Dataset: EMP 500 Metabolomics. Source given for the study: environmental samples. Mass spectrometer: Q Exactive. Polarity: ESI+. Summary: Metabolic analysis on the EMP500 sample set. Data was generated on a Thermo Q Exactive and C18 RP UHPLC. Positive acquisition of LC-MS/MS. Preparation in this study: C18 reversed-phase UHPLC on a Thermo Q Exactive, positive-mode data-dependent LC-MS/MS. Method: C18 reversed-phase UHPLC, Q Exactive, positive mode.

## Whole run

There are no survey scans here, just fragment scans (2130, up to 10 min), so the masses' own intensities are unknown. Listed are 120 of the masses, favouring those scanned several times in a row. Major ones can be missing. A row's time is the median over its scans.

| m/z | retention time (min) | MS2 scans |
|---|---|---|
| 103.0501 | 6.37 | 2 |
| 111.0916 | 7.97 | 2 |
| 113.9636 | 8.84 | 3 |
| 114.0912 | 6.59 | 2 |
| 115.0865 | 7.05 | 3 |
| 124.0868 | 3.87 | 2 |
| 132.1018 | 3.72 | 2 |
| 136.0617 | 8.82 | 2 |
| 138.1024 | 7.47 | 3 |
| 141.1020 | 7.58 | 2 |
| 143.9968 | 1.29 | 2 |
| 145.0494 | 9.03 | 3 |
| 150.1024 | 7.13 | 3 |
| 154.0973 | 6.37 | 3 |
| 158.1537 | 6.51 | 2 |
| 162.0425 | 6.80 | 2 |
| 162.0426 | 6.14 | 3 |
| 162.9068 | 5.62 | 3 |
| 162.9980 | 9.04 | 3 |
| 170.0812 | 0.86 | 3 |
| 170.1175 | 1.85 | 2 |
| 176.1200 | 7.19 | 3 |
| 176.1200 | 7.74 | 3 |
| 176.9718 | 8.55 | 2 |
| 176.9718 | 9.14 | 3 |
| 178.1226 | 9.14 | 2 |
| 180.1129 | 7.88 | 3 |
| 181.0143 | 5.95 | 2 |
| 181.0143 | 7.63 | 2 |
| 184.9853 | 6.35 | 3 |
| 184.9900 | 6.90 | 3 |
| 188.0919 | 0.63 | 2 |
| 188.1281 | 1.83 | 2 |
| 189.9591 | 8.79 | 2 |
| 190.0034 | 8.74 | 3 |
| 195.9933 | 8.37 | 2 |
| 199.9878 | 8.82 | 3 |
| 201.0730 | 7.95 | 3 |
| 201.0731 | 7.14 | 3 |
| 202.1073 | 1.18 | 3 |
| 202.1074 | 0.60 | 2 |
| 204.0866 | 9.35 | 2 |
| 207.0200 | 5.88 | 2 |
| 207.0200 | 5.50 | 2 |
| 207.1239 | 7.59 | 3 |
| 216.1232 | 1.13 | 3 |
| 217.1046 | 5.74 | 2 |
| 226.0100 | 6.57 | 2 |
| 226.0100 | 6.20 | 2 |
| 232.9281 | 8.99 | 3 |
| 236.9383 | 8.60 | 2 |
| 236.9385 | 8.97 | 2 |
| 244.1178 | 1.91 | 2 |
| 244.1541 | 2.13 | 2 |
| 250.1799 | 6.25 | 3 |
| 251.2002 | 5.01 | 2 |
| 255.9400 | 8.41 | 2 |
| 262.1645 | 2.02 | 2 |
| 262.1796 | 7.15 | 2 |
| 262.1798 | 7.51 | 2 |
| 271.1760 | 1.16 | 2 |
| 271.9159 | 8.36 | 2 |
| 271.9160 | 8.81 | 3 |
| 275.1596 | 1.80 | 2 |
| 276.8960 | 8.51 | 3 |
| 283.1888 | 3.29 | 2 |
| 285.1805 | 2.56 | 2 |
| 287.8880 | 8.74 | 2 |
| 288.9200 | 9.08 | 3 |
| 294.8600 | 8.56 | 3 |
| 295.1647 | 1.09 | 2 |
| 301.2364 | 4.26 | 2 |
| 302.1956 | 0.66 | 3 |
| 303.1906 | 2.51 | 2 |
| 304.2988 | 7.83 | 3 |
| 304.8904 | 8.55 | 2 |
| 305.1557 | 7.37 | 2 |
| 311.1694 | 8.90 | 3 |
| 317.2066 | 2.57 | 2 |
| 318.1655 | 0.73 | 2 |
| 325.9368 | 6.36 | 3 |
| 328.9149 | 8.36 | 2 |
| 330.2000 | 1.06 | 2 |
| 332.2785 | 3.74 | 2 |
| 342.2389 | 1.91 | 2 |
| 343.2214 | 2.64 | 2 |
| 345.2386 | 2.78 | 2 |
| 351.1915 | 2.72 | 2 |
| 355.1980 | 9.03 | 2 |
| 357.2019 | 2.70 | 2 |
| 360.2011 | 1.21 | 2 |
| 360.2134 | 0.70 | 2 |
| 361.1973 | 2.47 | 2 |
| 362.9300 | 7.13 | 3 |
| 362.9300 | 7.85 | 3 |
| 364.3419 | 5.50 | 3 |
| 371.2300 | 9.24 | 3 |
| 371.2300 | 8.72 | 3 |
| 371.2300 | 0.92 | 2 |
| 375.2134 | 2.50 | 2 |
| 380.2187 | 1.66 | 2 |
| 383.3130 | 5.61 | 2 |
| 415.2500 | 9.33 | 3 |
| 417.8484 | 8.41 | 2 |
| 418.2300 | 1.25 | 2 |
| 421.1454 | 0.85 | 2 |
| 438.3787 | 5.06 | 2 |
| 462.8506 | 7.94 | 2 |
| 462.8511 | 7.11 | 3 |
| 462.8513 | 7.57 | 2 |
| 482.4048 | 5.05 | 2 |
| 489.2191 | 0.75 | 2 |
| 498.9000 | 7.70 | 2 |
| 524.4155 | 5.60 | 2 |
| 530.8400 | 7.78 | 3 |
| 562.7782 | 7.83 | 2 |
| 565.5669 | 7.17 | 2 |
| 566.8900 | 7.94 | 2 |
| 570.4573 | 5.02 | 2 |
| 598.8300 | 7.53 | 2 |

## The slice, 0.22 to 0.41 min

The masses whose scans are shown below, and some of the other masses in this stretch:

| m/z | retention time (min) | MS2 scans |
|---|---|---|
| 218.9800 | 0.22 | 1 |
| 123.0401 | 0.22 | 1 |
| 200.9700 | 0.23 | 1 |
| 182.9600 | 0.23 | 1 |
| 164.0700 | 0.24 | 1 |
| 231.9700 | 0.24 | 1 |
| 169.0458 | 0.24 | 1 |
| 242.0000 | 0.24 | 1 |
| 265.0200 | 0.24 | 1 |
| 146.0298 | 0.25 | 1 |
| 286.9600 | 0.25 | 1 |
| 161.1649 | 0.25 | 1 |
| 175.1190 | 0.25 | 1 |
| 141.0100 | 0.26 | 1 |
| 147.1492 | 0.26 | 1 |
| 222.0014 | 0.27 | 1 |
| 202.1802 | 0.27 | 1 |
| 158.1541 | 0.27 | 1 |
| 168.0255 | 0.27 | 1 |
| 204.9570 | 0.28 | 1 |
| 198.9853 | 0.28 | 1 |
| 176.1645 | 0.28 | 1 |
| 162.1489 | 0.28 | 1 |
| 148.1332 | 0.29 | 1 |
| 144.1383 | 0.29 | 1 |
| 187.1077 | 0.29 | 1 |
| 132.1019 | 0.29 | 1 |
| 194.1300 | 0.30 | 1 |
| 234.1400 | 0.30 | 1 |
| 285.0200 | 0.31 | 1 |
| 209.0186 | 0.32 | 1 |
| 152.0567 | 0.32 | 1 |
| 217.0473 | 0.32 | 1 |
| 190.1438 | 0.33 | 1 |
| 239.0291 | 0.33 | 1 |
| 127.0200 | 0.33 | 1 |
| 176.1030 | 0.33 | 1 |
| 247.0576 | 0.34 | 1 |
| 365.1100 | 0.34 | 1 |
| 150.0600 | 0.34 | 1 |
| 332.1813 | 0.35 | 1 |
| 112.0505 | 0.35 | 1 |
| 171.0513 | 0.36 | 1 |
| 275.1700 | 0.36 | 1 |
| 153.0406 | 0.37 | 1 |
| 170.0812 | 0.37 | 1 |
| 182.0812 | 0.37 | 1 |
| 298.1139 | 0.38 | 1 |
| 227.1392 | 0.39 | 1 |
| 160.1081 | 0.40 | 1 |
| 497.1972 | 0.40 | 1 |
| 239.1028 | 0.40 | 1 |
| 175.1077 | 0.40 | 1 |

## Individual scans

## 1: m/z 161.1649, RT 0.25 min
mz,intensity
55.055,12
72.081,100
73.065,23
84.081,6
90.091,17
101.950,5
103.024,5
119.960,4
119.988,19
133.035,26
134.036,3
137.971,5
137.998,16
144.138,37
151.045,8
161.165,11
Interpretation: Assigned ions: 144.138 C8H18NO+, 90.091 C4H12NO+, 84.081 C5H10N+, 73.065 C4H9O+, 72.081 C4H10N+, 55.055 C4H7+. C8H21N2O+; most likely C8H20N2O as [M+H]+. No structure assigned. Estimated probability 0.95.
Structure candidates for C8H20N2O [M+H]+, most likely first:
- 4-(4-aminobutylamino)butan-1-ol, NCCCCNCCCCO, p=26%
- CC(C)(CO)NCCCCN (in silico), p=3%
- not listed, p=71%

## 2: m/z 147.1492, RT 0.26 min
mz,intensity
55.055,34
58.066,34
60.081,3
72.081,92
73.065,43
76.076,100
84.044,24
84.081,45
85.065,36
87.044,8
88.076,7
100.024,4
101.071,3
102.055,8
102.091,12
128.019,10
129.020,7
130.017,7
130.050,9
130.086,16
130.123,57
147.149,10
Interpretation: Fragment formulas: 130.123 C7H16NO+, 84.081 C5H10N+, 76.076 C3H10NO+, 72.081 C4H10N+. C7H19N2O+; most likely C7H18N2O as [M+H]+. No structure assigned. Estimated probability 0.98.

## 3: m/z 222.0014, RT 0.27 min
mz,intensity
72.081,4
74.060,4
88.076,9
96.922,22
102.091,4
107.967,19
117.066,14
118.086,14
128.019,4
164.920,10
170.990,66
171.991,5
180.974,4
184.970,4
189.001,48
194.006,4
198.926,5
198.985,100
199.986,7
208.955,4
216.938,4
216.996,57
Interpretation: Unknown.

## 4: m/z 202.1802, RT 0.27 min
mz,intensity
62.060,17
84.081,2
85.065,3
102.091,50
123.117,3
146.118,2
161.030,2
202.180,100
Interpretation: C11H23NO2, seen as [M+H]+. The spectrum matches 4-Hydroxy-1-(2-hydroxyethyl)-2,2,6,6-tetramethylpiperidine, CC1(C)CC(O)CC(C)(C)N1CCO (MSI level 2).

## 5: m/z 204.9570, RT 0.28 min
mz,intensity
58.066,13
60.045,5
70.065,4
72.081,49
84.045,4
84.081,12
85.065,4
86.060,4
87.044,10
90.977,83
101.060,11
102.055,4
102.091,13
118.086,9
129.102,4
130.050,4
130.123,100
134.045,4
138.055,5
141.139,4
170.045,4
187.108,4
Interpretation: Reads as inorganic or metal-containing ion. A better scan would help confirm this. Estimated probability 0.78.

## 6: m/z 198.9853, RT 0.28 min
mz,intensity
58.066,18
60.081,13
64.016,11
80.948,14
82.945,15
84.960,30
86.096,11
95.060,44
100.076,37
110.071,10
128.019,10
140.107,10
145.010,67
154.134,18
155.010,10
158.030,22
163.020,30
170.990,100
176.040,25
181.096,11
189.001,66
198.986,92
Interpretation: Neutral losses: CO to 170.990.

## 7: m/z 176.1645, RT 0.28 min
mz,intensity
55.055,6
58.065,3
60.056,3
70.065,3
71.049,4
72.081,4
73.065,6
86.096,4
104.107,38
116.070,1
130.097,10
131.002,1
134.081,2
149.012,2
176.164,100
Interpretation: Peaks explained: 104.107 C5H14NO+, 86.096 C5H12N+, 73.065 C4H9O+, 72.081 C4H10N+, 71.049 C4H7O+, 55.055 C4H7+. The ion is C9H22NO2+. Estimated probability 0.96.

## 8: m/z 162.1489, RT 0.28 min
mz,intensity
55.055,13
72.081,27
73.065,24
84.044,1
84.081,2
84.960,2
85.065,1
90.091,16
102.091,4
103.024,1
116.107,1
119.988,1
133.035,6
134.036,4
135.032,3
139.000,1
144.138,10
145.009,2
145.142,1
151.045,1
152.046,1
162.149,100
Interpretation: The ion is C8H20NO2+. Estimated probability 1.00.

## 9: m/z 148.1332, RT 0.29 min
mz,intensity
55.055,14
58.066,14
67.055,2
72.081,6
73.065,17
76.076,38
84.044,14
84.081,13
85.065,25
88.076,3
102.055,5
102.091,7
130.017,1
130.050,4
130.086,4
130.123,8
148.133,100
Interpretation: Assigned ions: 85.065 C5H9O+, 76.076 C3H10NO+, 73.065 C4H9O+. C7H18NO2+; most likely C7H17NO2 as [M+H]+. No structure assigned. Estimated probability 0.98.
Structure candidates for C7H17NO2 [M+H]+, most likely first:
- 4-(3-hydroxypropylamino)butan-1-ol, OCCCCNCCCO, p=32%
- 3-(3-hydroxypropylamino)butan-1-ol, CC(CCO)NCCCO, p=3%
- not listed, p=65%

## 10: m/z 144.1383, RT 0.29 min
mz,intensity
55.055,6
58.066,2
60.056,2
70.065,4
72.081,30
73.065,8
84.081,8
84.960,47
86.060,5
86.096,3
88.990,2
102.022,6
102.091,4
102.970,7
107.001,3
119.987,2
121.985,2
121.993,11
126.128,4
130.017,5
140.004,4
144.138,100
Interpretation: Appears at about the same time as scan 1, and the two masses fit one molecule, C8H20N2O, as [M+H]+ there and [M+H-NH3]+ here. The ion is then C8H18NO+.

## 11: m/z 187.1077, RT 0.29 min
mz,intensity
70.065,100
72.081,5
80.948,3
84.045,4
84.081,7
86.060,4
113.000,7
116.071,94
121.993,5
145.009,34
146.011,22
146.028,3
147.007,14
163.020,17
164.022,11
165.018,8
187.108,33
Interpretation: C8H15N2O3+; most likely C8H14N2O3 as [M+H]+. No structure assigned. Estimated probability 0.94. Class: Carboxylic acids and derivatives.
Structure candidates for C8H14N2O3 [M+H]+, most likely first:
- Alanyl-proline, CC(N)C(=O)N1CCCC1C(=O)O, p=33%
- not listed, p=67%

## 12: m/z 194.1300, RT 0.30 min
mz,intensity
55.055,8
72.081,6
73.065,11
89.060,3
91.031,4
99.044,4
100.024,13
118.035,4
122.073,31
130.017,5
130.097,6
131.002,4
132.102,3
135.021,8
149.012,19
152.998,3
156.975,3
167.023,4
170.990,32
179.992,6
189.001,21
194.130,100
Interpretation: Fragments with one fitting formula: 73.065 C4H9O+, 72.081 C4H10N+, 55.055 C4H7+.

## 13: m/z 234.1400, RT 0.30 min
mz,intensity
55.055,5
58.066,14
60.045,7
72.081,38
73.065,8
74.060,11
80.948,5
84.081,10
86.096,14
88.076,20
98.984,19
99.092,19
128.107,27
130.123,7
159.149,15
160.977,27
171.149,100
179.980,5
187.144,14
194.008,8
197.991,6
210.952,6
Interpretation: Fragments with one fitting formula: 159.149 C8H19N2O+, 99.092 C5H11N2+.

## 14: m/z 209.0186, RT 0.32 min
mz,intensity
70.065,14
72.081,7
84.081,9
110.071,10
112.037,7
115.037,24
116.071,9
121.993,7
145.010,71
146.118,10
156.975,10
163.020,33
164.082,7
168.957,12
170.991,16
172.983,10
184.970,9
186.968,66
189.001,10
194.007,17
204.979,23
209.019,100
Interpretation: Not annotated.

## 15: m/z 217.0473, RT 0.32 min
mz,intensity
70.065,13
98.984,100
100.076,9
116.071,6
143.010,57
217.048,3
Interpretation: Fragments with one fitting formula: 70.065 C4H8N+.

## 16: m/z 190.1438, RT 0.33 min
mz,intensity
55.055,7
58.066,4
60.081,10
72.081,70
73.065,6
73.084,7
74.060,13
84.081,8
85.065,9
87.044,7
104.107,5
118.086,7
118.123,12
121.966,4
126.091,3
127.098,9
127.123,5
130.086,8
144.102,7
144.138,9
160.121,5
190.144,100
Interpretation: C9H20NO3+; most likely C9H19NO3 as [M+H]+. No structure assigned. Estimated probability 0.97. Class: Carboxylic acids and derivatives.
Structure candidates for C9H19NO3 [M+H]+, most likely first:
- CC(C)C(NC(C)(C)CO)C(=O)O, p=10%
- not listed, p=90%

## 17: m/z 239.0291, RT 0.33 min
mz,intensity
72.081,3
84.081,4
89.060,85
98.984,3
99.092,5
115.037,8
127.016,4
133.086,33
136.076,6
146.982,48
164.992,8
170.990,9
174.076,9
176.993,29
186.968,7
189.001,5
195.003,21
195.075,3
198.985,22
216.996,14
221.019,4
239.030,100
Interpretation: Tentative composition C5H13NaO7P+. Estimated probability 0.82.
Structure candidates for C5H13O7P [M+Na]+, most likely first:
- O=P(O)(O)OCCOCOCCO (in silico), p=5%
- 2-C-Methylerythritol 4-phosphate, CC(O)(CO)C(O)COP(=O)(O)O, p=4%
- 2,3-dihydroxypropyl 2-hydroxyethyl hydrogen phosphate, O=P(O)(OCCO)OCC(O)CO, p=4%
- not listed, p=87%

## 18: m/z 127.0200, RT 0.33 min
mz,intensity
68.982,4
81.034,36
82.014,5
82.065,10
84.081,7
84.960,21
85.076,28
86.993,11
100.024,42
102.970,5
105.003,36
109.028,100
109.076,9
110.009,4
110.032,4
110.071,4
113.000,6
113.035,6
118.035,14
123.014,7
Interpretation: Fragments with one fitting formula: 81.034 C5H5O+.

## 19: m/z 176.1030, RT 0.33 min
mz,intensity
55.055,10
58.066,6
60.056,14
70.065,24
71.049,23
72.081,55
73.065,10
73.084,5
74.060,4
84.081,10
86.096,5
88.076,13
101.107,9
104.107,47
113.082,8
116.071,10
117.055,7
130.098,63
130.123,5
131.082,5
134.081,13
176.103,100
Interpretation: C6H14N3O3+; most likely C6H13N3O3 as [M+H]+. No structure assigned. Estimated probability 0.94.
Structure candidates for C6H13N3O3 [M+H]+, most likely first:
- 5-Guanidino-2-hydroxypentanoic acid, N=C(N)NCCCC(O)C(=O)O, p=44%
- not listed, p=56%

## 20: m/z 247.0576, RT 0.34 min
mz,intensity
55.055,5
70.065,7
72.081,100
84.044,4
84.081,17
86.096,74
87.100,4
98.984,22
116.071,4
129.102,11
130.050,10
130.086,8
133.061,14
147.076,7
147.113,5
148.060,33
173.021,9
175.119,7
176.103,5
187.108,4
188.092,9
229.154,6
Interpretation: Fragments with one fitting formula: 130.050 C5H8NO3+, 86.096 C5H12N+, 84.081 C5H10N+, 72.081 C4H10N+, 70.065 C4H8N+. Possible markers: 86.096 (leucine or isoleucine immonium), 84.081 (lysine or pipecolate immonium).

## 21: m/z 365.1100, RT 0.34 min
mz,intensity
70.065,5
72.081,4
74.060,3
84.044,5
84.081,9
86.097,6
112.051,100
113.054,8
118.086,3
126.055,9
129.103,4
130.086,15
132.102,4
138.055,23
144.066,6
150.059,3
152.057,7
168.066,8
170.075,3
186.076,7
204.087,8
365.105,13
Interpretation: Fragments with one fitting formula: 168.066 C8H10NO3+, 138.055 C7H8NO2+, 130.086 C6H12NO2+, 86.097 C5H12N+, 84.081 C5H10N+.

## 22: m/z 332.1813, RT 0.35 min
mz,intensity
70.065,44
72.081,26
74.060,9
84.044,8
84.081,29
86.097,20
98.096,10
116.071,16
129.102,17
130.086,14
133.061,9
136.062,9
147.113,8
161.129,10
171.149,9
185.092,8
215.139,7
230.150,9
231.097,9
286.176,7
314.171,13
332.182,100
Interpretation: C14H26N3O6+; most likely C14H25N3O6 as [M+H]+. No structure assigned. Estimated probability 0.91.

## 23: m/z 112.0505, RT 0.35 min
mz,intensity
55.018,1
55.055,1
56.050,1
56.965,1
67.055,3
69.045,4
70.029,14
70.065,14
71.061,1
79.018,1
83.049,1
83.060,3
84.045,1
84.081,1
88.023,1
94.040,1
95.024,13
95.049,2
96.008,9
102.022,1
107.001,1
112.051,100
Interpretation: Neutral losses: NH3 to 95.024, H2O to 94.040, HNCO to 69.045. C4H6N3O+; most likely C4H5N3O as [M+H]+. No structure assigned. Estimated probability 0.97. Class: Diazines.
Structure candidates for C4H5N3O [M+H]+, most likely first:
- Isocytosine, Nc1nc(=O)cc[nH]1, p=35%
- Cytosine, N=c1ccnc(O)[nH]1, p=13%
- 1,3-dihydro-1,3,5-triazepin-2-one, O=C1NC=CN=CN1, p=7%
- not listed, p=45%

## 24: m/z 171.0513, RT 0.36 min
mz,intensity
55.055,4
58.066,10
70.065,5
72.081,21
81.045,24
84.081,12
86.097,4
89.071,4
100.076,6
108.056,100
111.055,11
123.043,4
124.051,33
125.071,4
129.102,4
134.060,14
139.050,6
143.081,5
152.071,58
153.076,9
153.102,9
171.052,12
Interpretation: Tentative composition C5H7N4O3+.

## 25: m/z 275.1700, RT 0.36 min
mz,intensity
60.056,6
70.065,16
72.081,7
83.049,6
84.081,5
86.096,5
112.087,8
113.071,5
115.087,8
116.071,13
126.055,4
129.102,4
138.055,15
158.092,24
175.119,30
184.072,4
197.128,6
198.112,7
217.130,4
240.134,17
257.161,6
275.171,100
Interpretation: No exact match. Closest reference: 3-hydroxynonanoyl arginine, CCCCCCC(O)CC(=O)NC(CCCNC(=N)N)C(=O)O ([M+H]+ 331.2340), shifted by -56.0626 (-C4H8). That gives C11H22N4O4 ([M+H]+). Suggests C4H8 fewer (shorter chain). The link is tentative.

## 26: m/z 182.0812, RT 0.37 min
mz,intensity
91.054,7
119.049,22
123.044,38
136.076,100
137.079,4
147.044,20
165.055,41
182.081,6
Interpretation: Putatively Tyrosine (C9H11NO3, [M+H]+): NC(Cc1ccc(O)cc1)C(=O)O. (Carboxylic acids and derivatives)

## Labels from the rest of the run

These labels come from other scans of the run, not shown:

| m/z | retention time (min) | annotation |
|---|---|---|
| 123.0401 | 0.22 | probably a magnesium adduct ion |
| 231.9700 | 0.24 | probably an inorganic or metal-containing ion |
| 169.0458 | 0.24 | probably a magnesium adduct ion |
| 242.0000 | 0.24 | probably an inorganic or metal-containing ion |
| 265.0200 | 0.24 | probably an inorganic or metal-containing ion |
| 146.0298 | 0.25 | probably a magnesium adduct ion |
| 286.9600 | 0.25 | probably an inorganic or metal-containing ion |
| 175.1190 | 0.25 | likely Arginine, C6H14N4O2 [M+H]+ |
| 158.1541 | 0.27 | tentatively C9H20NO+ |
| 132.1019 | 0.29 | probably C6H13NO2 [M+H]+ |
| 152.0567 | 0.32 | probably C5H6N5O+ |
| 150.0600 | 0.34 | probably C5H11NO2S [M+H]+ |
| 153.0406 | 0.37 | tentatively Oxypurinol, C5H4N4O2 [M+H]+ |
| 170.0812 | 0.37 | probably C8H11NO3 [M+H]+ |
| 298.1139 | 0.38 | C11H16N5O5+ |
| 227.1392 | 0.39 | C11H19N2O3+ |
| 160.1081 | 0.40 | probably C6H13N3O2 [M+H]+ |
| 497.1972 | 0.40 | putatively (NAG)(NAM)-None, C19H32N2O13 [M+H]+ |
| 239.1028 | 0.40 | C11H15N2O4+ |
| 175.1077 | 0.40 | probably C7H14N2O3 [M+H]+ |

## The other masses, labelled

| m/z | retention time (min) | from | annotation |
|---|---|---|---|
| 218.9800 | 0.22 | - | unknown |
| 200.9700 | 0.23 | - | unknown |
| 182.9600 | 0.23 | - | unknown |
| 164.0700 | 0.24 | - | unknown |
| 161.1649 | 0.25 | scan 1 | probably C8H20N2O [M+H]+ |
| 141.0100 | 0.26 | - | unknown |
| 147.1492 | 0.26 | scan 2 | probably C7H18N2O [M+H]+ |
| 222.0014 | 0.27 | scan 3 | unknown |
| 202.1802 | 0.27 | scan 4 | putatively 4-Hydroxy-1-(2-hydroxyethyl)-2,2,6,6-tetramethylpiperidine, C11H23NO2 [M+H]+, usually a lab contaminant |
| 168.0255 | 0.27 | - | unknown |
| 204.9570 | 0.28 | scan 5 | probably an inorganic or metal-containing ion |
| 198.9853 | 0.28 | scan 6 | unknown |
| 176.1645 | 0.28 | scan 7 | C9H22NO2+ |
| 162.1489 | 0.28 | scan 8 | C8H20NO2+ |
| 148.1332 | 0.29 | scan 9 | probably C7H17NO2 [M+H]+ |
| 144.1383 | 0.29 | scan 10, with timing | probably [M+H-NH3]+ of the molecule that gives 161.1649 (C8H20N2O) |
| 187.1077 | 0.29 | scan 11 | probably C8H14N2O3 [M+H]+ |
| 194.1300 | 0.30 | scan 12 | unknown |
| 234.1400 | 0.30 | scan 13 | unknown |
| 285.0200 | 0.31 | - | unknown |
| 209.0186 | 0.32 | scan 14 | unknown |
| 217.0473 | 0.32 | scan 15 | unknown |
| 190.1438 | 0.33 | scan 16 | probably C9H19NO3 [M+H]+ |
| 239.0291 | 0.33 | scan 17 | tentatively C5H13NaO7P+ |
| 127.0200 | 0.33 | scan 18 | unknown |
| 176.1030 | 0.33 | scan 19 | probably C6H13N3O3 [M+H]+ |
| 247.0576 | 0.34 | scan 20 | unknown |
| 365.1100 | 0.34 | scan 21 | unknown |
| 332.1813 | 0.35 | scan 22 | probably C14H25N3O6 [M+H]+ |
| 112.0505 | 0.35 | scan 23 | probably C4H5N3O [M+H]+ |
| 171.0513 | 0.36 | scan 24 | tentatively C5H7N4O3+ |
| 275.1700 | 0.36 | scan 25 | probably C11H22N4O4 [M+H]+ |
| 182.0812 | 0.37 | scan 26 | putatively Tyrosine, C9H11NO3 [M+H]+ |

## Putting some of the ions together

- At 0.25 min, 2 masses probably come from one molecule, C8H20N2O: 161.1649 [M+H]+ and 144.1383 [M+H-NH3]+.